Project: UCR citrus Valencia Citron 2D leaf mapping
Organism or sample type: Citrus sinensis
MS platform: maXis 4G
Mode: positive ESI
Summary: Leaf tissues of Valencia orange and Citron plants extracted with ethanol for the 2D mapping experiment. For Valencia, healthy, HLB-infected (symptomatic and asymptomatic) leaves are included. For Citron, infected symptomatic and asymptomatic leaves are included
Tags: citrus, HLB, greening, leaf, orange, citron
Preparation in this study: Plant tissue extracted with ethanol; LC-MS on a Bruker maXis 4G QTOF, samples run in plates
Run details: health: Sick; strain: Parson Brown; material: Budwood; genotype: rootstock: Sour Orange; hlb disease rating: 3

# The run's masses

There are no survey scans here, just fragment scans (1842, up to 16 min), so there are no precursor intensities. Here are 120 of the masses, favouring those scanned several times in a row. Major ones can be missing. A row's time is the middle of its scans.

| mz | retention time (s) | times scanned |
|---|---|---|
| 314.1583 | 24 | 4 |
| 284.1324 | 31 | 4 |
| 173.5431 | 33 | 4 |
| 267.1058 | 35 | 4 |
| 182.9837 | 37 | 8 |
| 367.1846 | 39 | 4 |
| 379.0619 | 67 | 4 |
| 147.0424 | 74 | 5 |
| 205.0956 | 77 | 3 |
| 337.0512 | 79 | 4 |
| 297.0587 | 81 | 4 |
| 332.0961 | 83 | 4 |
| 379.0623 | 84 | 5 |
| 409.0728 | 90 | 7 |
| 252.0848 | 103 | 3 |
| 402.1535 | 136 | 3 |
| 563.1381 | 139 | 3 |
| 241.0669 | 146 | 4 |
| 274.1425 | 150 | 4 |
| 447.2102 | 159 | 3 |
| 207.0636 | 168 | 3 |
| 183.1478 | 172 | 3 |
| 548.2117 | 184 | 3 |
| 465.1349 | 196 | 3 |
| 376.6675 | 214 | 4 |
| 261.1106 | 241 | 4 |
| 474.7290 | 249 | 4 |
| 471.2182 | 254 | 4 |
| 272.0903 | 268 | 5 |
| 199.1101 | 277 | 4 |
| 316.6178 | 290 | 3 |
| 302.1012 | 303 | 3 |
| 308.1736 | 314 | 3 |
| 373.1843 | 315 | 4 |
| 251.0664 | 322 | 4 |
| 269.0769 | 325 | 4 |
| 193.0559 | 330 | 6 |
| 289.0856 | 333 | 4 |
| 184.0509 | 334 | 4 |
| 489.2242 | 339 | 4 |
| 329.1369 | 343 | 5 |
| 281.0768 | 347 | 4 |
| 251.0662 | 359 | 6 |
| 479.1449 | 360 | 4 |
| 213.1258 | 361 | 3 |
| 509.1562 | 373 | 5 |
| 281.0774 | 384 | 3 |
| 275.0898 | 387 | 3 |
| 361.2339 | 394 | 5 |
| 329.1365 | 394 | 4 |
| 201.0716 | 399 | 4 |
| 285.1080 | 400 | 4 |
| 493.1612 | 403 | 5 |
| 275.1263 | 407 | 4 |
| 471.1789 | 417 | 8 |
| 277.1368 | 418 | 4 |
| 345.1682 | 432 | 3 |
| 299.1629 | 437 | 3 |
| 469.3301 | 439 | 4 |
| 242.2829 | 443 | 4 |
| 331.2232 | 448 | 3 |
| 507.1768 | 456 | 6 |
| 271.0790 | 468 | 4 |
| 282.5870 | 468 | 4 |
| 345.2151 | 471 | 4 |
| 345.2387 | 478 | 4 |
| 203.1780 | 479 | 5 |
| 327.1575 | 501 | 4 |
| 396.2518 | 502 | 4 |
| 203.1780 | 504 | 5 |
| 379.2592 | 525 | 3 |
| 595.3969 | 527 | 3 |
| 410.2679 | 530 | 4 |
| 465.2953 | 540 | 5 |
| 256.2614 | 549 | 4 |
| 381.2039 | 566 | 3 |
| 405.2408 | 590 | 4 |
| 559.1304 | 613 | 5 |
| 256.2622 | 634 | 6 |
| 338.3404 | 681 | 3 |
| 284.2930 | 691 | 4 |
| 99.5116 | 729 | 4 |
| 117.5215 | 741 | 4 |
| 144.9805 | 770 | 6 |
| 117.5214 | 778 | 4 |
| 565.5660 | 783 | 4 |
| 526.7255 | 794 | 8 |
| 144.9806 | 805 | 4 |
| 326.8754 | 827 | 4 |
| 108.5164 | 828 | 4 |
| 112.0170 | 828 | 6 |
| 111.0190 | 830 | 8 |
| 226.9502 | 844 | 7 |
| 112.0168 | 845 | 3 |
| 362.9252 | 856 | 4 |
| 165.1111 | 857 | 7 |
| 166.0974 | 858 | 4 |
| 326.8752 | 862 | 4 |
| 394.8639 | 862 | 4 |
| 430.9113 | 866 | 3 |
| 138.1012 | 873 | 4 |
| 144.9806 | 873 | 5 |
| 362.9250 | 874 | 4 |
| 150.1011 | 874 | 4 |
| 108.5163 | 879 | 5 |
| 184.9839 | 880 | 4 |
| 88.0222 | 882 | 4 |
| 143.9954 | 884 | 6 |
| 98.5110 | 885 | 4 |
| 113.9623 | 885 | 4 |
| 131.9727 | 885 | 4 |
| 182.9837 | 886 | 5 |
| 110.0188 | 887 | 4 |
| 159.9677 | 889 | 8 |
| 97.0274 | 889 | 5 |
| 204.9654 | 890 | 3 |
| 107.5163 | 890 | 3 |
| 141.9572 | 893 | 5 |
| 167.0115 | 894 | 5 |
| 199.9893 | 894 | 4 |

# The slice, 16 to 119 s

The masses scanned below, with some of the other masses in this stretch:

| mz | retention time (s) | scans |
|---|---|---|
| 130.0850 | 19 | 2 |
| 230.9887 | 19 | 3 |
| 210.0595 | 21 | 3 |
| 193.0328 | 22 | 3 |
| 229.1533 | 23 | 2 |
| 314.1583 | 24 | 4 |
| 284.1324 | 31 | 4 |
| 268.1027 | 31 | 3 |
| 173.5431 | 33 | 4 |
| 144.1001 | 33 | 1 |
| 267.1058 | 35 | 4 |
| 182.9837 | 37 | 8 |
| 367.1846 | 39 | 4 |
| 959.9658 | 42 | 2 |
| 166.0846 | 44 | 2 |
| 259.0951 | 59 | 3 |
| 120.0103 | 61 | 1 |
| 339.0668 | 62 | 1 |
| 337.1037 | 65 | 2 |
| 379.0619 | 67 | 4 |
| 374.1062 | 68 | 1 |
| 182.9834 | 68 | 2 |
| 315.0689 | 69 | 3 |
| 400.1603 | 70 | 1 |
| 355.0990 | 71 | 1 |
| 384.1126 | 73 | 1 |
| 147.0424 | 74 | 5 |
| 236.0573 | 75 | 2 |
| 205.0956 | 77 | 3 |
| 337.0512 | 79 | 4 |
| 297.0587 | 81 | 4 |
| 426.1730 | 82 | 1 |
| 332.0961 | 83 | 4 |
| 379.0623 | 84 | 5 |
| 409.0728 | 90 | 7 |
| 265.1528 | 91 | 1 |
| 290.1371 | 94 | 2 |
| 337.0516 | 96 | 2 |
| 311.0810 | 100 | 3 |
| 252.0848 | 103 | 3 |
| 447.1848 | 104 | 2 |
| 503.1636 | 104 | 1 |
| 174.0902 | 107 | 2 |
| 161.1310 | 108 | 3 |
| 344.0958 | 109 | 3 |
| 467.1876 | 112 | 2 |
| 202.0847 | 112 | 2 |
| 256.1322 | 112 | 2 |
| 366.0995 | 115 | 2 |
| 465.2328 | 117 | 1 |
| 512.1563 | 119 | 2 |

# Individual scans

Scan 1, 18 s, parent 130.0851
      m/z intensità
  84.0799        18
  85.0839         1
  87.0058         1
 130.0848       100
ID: Likely formula C6H11NO2 ([M+H]+, ion C6H12NO2+). A better scan would help confirm this. Confidence 0.80.
Ranked candidates for C6H11NO2 [M+H]+: 0.14 Pipecolic acid, O=C(O)C1CCCCN1 | 0.86 none of these
Assigned peaks: 130.0848 C6H12NO2+ precursor | 84.0799 C5H10N+ (loss of CH2O2)

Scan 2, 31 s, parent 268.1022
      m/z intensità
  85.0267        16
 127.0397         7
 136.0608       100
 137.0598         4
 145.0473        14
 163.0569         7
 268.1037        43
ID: Tentatively Adenosine, Nc1ncnc2c1ncn2C1OC(CO)C(O)C1O (C10H13N5O4, [M+H]+). Confidence 0.50.
Ranked candidates for C10H13N5O4 [M+H]+: 0.50 Adenosine, Nc1ncnc2c1ncn2C1OC(CO)C(O)C1O | 0.50 none of these
Assigned peaks: 268.1037 C10H14N5O4+ precursor | 145.0473 C6H9O4+ | 136.0608 C5H6N5+ | 85.0267 C4H5O2+

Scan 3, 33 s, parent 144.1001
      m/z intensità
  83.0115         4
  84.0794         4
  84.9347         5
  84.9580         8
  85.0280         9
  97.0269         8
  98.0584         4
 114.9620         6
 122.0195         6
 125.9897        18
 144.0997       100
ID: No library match. No confident formula. Neutral losses: C2H6O to 98.0584, C2H4O2 to 84.0794. By mass alone: 85.0280 C4H5O2+, 84.0794 C5H10N+. Often a marker: 84.0794 (lysine or pipecolate immonium); isomers are possible.

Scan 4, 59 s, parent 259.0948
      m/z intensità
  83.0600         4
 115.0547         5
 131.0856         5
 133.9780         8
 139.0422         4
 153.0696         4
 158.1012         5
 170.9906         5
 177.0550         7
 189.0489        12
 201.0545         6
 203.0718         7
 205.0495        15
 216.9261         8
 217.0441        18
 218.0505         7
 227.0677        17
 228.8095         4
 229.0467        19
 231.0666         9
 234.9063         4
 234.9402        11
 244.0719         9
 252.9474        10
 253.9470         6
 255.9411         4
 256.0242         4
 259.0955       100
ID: Best ion formula, uncertain: C15H15O4+.

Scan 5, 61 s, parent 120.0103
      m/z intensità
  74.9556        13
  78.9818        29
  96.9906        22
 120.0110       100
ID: Best ion formula, uncertain: C3H6NO2S+. A better scan would help confirm this.

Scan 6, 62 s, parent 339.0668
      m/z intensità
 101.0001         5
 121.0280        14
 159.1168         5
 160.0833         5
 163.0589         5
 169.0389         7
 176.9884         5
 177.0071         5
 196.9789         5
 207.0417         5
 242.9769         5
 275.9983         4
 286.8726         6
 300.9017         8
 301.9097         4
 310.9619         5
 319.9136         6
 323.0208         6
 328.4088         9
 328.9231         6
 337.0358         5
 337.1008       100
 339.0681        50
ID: Best ion formula, uncertain: C13H16NaO9+. Another ion of the same compound would help confirm this. Some main peaks are unassigned, so the spectrum may be mixed.

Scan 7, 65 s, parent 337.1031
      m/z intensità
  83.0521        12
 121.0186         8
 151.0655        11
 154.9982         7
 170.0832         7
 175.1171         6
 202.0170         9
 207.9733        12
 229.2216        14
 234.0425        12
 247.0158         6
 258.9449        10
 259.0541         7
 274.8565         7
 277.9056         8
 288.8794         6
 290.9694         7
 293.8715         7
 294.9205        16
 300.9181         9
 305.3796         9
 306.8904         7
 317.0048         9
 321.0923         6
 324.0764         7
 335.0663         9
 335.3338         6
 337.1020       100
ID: Best ion formula, uncertain: C18H18NaO5+. Another ion of the same compound would help confirm this.

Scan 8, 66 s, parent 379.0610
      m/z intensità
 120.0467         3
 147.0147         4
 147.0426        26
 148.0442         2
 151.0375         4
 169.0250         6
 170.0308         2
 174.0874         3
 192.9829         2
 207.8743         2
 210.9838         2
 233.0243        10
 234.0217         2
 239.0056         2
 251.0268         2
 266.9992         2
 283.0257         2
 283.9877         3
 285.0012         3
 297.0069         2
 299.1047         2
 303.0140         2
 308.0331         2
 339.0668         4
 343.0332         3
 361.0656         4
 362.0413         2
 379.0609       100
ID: [M+Na]+ of C15H16O10; a weak lead is Coumaroyl + C6H9O8, O=C(C=Cc1ccc(O)cc1)OC(C(=O)O)C(O)C(O)C(O)C(=O)O or something close to it. A better scan would help confirm this. Confidence 0.54.
Ranked candidates for C15H16O10 [M+Na]+: 0.22 Coumaroyl + C6H9O8, O=C(C=Cc1ccc(O)cc1)OC(C(=O)O)C(O)C(O)C(O)C(=O)O | 0.78 none of these
Assigned peaks: 379.0609 C15H16NaO10+ precursor | 233.0243 C6H10NaO8+ | 169.0250 C9H6NaO2+ | 151.0375 C8H7O3+ | 147.0426 C9H7O2+

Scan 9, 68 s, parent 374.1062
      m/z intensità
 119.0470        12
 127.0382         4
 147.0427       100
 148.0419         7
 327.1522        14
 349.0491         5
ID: Elutes with scan 8, and the two masses fit one molecule, C15H16O10, as [M+Na]+ there and [M+NH4]+ here. Likely Coumaroyl + C6H9O8, O=C(C=Cc1ccc(O)cc1)OC(C(=O)O)C(O)C(O)C(O)C(=O)O or a close isomer (C15H16O10, [M+NH4]+). Confidence 0.71.
Ranked candidates for C15H16O10 [M+NH4]+: 0.42 Coumaroyl + C6H9O8, O=C(C=Cc1ccc(O)cc1)OC(C(=O)O)C(O)C(O)C(O)C(=O)O | 0.03 O=C(C=Cc1ccc(OC(=O)C(O)CO)cc1)OOC(=O)C(O)CO | 0.55 none of these
Assigned peaks: 147.0427 C9H7O2+ | 127.0382 C6H7O3+ | 119.0470 C8H7O+

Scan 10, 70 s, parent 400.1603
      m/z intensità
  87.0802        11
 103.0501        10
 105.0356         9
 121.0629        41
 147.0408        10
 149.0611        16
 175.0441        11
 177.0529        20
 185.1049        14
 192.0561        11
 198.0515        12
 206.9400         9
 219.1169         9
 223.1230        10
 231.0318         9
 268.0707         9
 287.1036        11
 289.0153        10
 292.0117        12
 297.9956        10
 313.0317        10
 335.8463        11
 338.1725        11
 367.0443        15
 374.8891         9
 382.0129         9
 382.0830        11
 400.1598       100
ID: Composition C18H26NO9+; not identified further. A better scan would help confirm this.

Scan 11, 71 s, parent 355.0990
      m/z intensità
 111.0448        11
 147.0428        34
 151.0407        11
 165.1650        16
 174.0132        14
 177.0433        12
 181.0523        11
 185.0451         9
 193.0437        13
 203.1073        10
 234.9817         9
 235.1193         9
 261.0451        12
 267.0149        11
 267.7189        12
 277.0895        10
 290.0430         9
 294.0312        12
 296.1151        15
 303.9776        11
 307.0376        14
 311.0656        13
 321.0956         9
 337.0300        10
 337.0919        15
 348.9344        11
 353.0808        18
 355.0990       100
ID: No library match. No confident formula. Neutral losses: C6H10O5 to 193.0437.

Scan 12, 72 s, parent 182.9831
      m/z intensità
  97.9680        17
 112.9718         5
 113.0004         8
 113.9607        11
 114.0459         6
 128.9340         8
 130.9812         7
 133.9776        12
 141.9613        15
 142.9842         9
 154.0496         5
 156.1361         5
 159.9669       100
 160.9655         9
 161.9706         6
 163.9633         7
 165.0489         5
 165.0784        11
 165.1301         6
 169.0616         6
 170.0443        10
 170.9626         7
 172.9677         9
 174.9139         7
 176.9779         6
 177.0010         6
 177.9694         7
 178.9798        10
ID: Likely inorganic or metal-containing ion. A better scan would help confirm this. Confidence 0.72.

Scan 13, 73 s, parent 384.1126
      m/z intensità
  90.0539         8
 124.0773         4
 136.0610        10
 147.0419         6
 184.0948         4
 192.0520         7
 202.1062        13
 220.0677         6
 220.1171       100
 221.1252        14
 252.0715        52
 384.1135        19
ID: [M+H]+ of C14H17N5O8, probably S-N6-succinyladenosine, O=C(O)CC(Nc1ncnc2c1ncn2C1OC(CO)C(O)C1O)C(=O)O. Confidence 0.72.
Ranked candidates for C14H17N5O8 [M+H]+: 0.72 S-N6-succinyladenosine, O=C(O)CC(Nc1ncnc2c1ncn2C1OC(CO)C(O)C1O)C(=O)O | 0.28 none of these
Assigned peaks: 384.1135 C14H18N5O8+ precursor | 252.0715 C9H10N5O4+ | 184.0948 C9H14NO3+ | 147.0419 C9H7O2+ | 136.0610 C5H6N5+ protonated adenine | 90.0539 C3H8NO2+

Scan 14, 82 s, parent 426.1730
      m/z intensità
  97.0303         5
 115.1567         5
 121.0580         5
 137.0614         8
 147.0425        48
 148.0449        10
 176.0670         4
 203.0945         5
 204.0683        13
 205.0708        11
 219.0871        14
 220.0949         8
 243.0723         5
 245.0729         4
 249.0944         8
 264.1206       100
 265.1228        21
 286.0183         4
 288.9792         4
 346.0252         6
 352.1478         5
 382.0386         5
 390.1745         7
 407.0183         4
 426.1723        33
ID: Likely formula C20H27NO9 ([M+H]+, ion C20H28NO9+). A better scan would help confirm this. Confidence 0.76.
Assigned peaks: 426.1723 C20H28NO9+ precursor | 286.0183 C10H8NO9+ | 264.1206 C14H18NO4+ | 249.0944 C10H17O7+ | 220.0949 C12H14NO3+ | 147.0425 C9H7O2+

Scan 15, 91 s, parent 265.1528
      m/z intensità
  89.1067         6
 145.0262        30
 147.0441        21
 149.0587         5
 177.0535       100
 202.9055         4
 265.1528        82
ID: Tentatively Feruloylputrescine, COc1cc(C=CC(=O)NCCCCN)ccc1O (C14H20N2O3, [M+H]+). Confidence 0.60.
Ranked candidates for C14H20N2O3 [M+H]+: 0.60 Feruloylputrescine, COc1cc(C=CC(=O)NCCCCN)ccc1O | 0.04 4,4-diamino-1-(4-hydroxy-3-methoxyphenyl)hept-1-en-3-one, CCCC(N)(N)C(=O)C=Cc1ccc(O)c(OC)c1 | 0.36 none of these
Assigned peaks: 265.1528 C14H21N2O3+ precursor | 177.0535 C10H9O3+ (loss of C4H12N2) | 149.0587 C9H9O2+ | 147.0441 C9H7O2+ | 145.0262 C9H5O2+ | 89.1067 C4H13N2+

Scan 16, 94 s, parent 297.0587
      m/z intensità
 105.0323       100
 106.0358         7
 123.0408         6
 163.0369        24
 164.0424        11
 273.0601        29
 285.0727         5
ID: Best ion formula, uncertain: C13H13O8+. Confidence 0.61.
Assigned peaks: 163.0369 C9H7O3+ | 105.0323 C7H5O+

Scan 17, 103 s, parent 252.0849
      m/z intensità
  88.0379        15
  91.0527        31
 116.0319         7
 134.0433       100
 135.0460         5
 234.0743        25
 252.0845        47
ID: [M+H]+, C12H13NO5, O=C(O)CC(NC(=O)Cc1ccccc1)C(=O)O, Phenylacetylaspartic acid [level 2].
Assigned peaks: 252.0845 C12H14NO5+ precursor | 234.0743 C12H12NO4+ (loss of H2O) | 134.0433 C4H8NO4+ | 116.0319 C4H6NO3+ | 91.0527 C7H7+ benzyl/tropylium | 88.0379 C3H6NO2+

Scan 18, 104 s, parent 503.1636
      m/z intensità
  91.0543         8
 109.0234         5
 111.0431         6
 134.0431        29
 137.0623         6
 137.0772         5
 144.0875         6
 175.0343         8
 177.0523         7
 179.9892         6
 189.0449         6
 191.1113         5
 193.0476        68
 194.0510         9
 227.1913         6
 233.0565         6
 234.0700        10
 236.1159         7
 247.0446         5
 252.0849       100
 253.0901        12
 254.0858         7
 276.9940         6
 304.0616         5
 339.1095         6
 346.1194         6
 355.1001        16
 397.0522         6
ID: Appears at about the same time as scan 17, and the two masses fit one molecule, C12H13NO5, as [M+H]+ there and [2M+H]+ here. So this ion is probably C24H27N2O10+.
Assigned peaks: 355.1001 C16H19O9+ | 339.1095 C22H15N2O2+ | 304.0616 C11H14NO9+ | 254.0858 C8H16NO8+ | 252.0849 C12H14NO5+ | 247.0446 C9H11O8+ | 233.0565 C16H9O2+ | 193.0476 C10H9O4+ | 177.0523 C10H9O3+ | 175.0343 C5H7N2O5+ | 134.0431 C4H8NO4+ | 111.0431 C6H7O2+ | 91.0543 C7H7+

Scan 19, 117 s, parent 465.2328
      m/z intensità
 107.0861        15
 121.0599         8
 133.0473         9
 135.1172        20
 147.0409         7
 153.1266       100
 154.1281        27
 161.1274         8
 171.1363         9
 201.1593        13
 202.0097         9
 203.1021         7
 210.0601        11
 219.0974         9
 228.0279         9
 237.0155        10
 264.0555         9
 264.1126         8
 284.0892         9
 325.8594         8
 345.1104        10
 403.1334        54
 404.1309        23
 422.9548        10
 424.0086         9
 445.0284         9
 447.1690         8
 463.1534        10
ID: Best ion formula, uncertain: C21H37O11+.

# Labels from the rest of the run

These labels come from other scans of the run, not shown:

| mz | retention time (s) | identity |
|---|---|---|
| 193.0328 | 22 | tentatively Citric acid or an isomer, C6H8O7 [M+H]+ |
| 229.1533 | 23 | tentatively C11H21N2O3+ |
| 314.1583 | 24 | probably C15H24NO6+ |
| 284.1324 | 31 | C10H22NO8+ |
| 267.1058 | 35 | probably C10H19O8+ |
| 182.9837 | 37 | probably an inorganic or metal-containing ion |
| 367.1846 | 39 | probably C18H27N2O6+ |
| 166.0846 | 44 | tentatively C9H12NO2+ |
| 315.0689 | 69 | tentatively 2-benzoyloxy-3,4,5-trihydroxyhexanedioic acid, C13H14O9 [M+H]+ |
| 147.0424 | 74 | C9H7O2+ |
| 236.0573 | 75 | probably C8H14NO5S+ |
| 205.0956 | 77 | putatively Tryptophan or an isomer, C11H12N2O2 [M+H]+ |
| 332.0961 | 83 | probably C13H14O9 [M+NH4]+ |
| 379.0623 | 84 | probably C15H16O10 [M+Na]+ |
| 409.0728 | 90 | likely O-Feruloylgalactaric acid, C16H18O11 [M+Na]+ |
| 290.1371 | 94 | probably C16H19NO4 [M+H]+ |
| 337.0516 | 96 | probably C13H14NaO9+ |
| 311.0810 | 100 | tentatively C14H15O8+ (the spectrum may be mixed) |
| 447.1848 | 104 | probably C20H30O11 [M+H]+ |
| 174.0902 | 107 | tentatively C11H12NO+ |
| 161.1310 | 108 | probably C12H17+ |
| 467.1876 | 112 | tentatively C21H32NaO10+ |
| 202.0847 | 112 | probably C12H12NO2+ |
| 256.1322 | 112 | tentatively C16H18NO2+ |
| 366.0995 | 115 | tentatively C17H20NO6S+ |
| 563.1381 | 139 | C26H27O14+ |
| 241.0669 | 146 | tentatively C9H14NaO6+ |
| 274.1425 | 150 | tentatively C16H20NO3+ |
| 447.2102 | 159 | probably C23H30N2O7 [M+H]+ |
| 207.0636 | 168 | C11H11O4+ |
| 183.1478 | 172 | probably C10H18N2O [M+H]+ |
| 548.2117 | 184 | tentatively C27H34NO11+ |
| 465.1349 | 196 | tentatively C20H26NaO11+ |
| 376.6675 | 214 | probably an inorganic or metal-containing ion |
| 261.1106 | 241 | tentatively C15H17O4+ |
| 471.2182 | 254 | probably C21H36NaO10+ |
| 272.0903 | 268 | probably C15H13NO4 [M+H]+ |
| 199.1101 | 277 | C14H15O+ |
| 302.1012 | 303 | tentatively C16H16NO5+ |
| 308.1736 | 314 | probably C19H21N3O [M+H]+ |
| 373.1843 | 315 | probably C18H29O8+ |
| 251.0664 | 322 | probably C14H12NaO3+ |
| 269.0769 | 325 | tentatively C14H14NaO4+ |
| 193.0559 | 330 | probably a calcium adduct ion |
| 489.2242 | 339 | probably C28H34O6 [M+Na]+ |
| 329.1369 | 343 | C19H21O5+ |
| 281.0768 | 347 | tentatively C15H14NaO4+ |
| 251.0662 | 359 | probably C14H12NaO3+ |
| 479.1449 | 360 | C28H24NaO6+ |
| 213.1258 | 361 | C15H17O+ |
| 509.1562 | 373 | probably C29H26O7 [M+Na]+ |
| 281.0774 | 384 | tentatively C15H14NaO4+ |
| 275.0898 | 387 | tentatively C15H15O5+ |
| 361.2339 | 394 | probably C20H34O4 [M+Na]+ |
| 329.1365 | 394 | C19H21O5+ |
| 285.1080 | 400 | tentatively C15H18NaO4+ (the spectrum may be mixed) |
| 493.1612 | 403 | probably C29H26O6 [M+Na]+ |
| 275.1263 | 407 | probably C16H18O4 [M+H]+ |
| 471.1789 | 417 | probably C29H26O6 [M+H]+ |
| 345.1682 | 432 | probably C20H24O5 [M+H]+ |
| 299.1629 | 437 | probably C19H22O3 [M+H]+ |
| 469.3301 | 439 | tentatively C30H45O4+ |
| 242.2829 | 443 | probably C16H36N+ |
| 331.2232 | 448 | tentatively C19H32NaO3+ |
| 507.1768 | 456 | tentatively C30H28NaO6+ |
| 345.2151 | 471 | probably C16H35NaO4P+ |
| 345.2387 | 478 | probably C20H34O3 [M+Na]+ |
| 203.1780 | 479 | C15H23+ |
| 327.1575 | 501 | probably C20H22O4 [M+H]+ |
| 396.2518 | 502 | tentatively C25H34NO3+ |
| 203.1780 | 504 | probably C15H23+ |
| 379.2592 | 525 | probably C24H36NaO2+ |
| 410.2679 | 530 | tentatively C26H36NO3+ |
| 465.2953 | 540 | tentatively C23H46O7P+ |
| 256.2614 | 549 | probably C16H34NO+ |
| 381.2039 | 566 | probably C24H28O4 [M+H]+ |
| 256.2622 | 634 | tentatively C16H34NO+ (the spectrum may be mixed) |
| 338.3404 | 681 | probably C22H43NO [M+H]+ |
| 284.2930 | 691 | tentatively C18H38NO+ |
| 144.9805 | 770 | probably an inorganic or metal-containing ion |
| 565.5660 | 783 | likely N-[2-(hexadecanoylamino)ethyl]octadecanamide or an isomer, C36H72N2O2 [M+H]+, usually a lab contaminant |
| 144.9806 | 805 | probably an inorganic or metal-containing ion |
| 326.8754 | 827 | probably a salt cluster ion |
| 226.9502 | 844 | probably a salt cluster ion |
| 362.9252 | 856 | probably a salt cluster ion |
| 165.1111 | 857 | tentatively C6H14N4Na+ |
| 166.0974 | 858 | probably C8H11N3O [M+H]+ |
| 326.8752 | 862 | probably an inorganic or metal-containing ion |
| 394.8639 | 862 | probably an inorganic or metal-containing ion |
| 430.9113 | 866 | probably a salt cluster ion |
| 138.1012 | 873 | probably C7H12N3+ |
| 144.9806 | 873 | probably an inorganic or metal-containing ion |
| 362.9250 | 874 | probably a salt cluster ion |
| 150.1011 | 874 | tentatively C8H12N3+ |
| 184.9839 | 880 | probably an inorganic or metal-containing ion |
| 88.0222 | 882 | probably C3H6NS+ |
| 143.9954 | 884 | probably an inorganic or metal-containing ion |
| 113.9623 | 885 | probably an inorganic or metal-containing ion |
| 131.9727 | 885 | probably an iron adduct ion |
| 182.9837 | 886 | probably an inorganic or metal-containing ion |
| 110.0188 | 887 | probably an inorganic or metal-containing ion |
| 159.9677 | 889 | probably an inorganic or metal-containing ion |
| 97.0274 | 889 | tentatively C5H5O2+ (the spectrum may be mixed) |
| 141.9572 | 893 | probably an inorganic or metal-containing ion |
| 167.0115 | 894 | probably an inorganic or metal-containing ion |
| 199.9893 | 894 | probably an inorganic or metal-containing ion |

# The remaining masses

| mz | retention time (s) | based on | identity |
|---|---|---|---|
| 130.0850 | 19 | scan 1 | probably C6H11NO2 [M+H]+ |
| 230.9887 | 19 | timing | probably [M+K]+ of the molecule that gives 193.0328 (tentatively Citric acid or an isomer) |
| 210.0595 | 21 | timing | probably [M+NH4]+ of the molecule that gives 193.0328 (tentatively Citric acid or an isomer) |
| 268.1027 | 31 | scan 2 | tentatively Adenosine, C10H13N5O4 [M+H]+ |
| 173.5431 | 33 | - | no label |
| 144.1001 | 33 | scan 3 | no label |
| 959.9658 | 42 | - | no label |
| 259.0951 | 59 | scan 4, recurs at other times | tentatively C15H15O4+ (perhaps background, or a peak's tail) |
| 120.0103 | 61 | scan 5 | tentatively C3H6NO2S+ |
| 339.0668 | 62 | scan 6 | tentatively C13H16NaO9+ (the spectrum may be mixed) |
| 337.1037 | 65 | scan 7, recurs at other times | tentatively C18H18NaO5+ (perhaps background, or a peak's tail) |
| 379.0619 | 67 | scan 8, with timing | probably [M+Na]+ of the molecule that gives 374.1062 (likely Coumaroyl + C6H9O8 or an isomer) |
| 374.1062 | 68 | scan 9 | likely Coumaroyl + C6H9O8 or an isomer, C15H16O10 [M+NH4]+ |
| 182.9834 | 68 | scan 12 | probably an inorganic or metal-containing ion |
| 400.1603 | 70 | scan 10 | probably C18H26NO9+ |
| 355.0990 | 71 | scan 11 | no label |
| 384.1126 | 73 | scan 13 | likely S-N6-succinyladenosine, C14H17N5O8 [M+H]+ |
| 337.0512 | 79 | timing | probably [M+Na]+ of the molecule that gives 332.0961 (C13H14O9) |
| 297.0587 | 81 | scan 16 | tentatively C13H13O8+ |
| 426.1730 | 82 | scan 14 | probably C20H27NO9 [M+H]+ |
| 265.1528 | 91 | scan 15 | tentatively Feruloylputrescine, C14H20N2O3 [M+H]+ |
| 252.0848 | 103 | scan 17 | putatively Phenylacetylaspartic acid, C12H13NO5 [M+H]+ |
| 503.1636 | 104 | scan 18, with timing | probably [2M+H]+ of the molecule that gives 252.0848 (putatively Phenylacetylaspartic acid) |
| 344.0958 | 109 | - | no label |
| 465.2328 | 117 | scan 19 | tentatively C21H37O11+ |
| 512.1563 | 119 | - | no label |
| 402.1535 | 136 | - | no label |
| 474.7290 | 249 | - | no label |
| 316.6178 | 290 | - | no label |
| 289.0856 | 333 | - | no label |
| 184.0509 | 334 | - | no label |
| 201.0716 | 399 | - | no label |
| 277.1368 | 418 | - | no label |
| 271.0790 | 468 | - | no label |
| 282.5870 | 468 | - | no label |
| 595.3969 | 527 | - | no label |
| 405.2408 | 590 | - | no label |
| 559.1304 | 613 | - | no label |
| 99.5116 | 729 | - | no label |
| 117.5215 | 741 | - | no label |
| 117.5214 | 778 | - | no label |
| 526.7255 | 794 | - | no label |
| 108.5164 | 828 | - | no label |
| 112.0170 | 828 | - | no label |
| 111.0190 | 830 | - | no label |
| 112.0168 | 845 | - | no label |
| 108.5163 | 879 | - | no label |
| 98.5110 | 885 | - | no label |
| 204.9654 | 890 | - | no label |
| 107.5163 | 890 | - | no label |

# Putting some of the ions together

- At 22 s, 3 masses probably come from one molecule, tentatively Citric acid or an isomer (C6H8O7): 193.0328 [M+H]+, 210.0595 [M+NH4]+ and 230.9887 [M+K]+.
- At 68 s, 2 masses probably come from one molecule, likely Coumaroyl + C6H9O8 or an isomer (C15H16O10): 374.1062 [M+NH4]+ and 379.0619 [M+Na]+.
- At 83 s, 2 masses probably come from one molecule, C13H14O9: 332.0961 [M+NH4]+ and 337.0512 [M+Na]+.
- At 103 s, 2 masses probably come from one molecule, putatively Phenylacetylaspartic acid (C12H13NO5): 252.0848 [M+H]+ and 503.1636 [2M+H]+.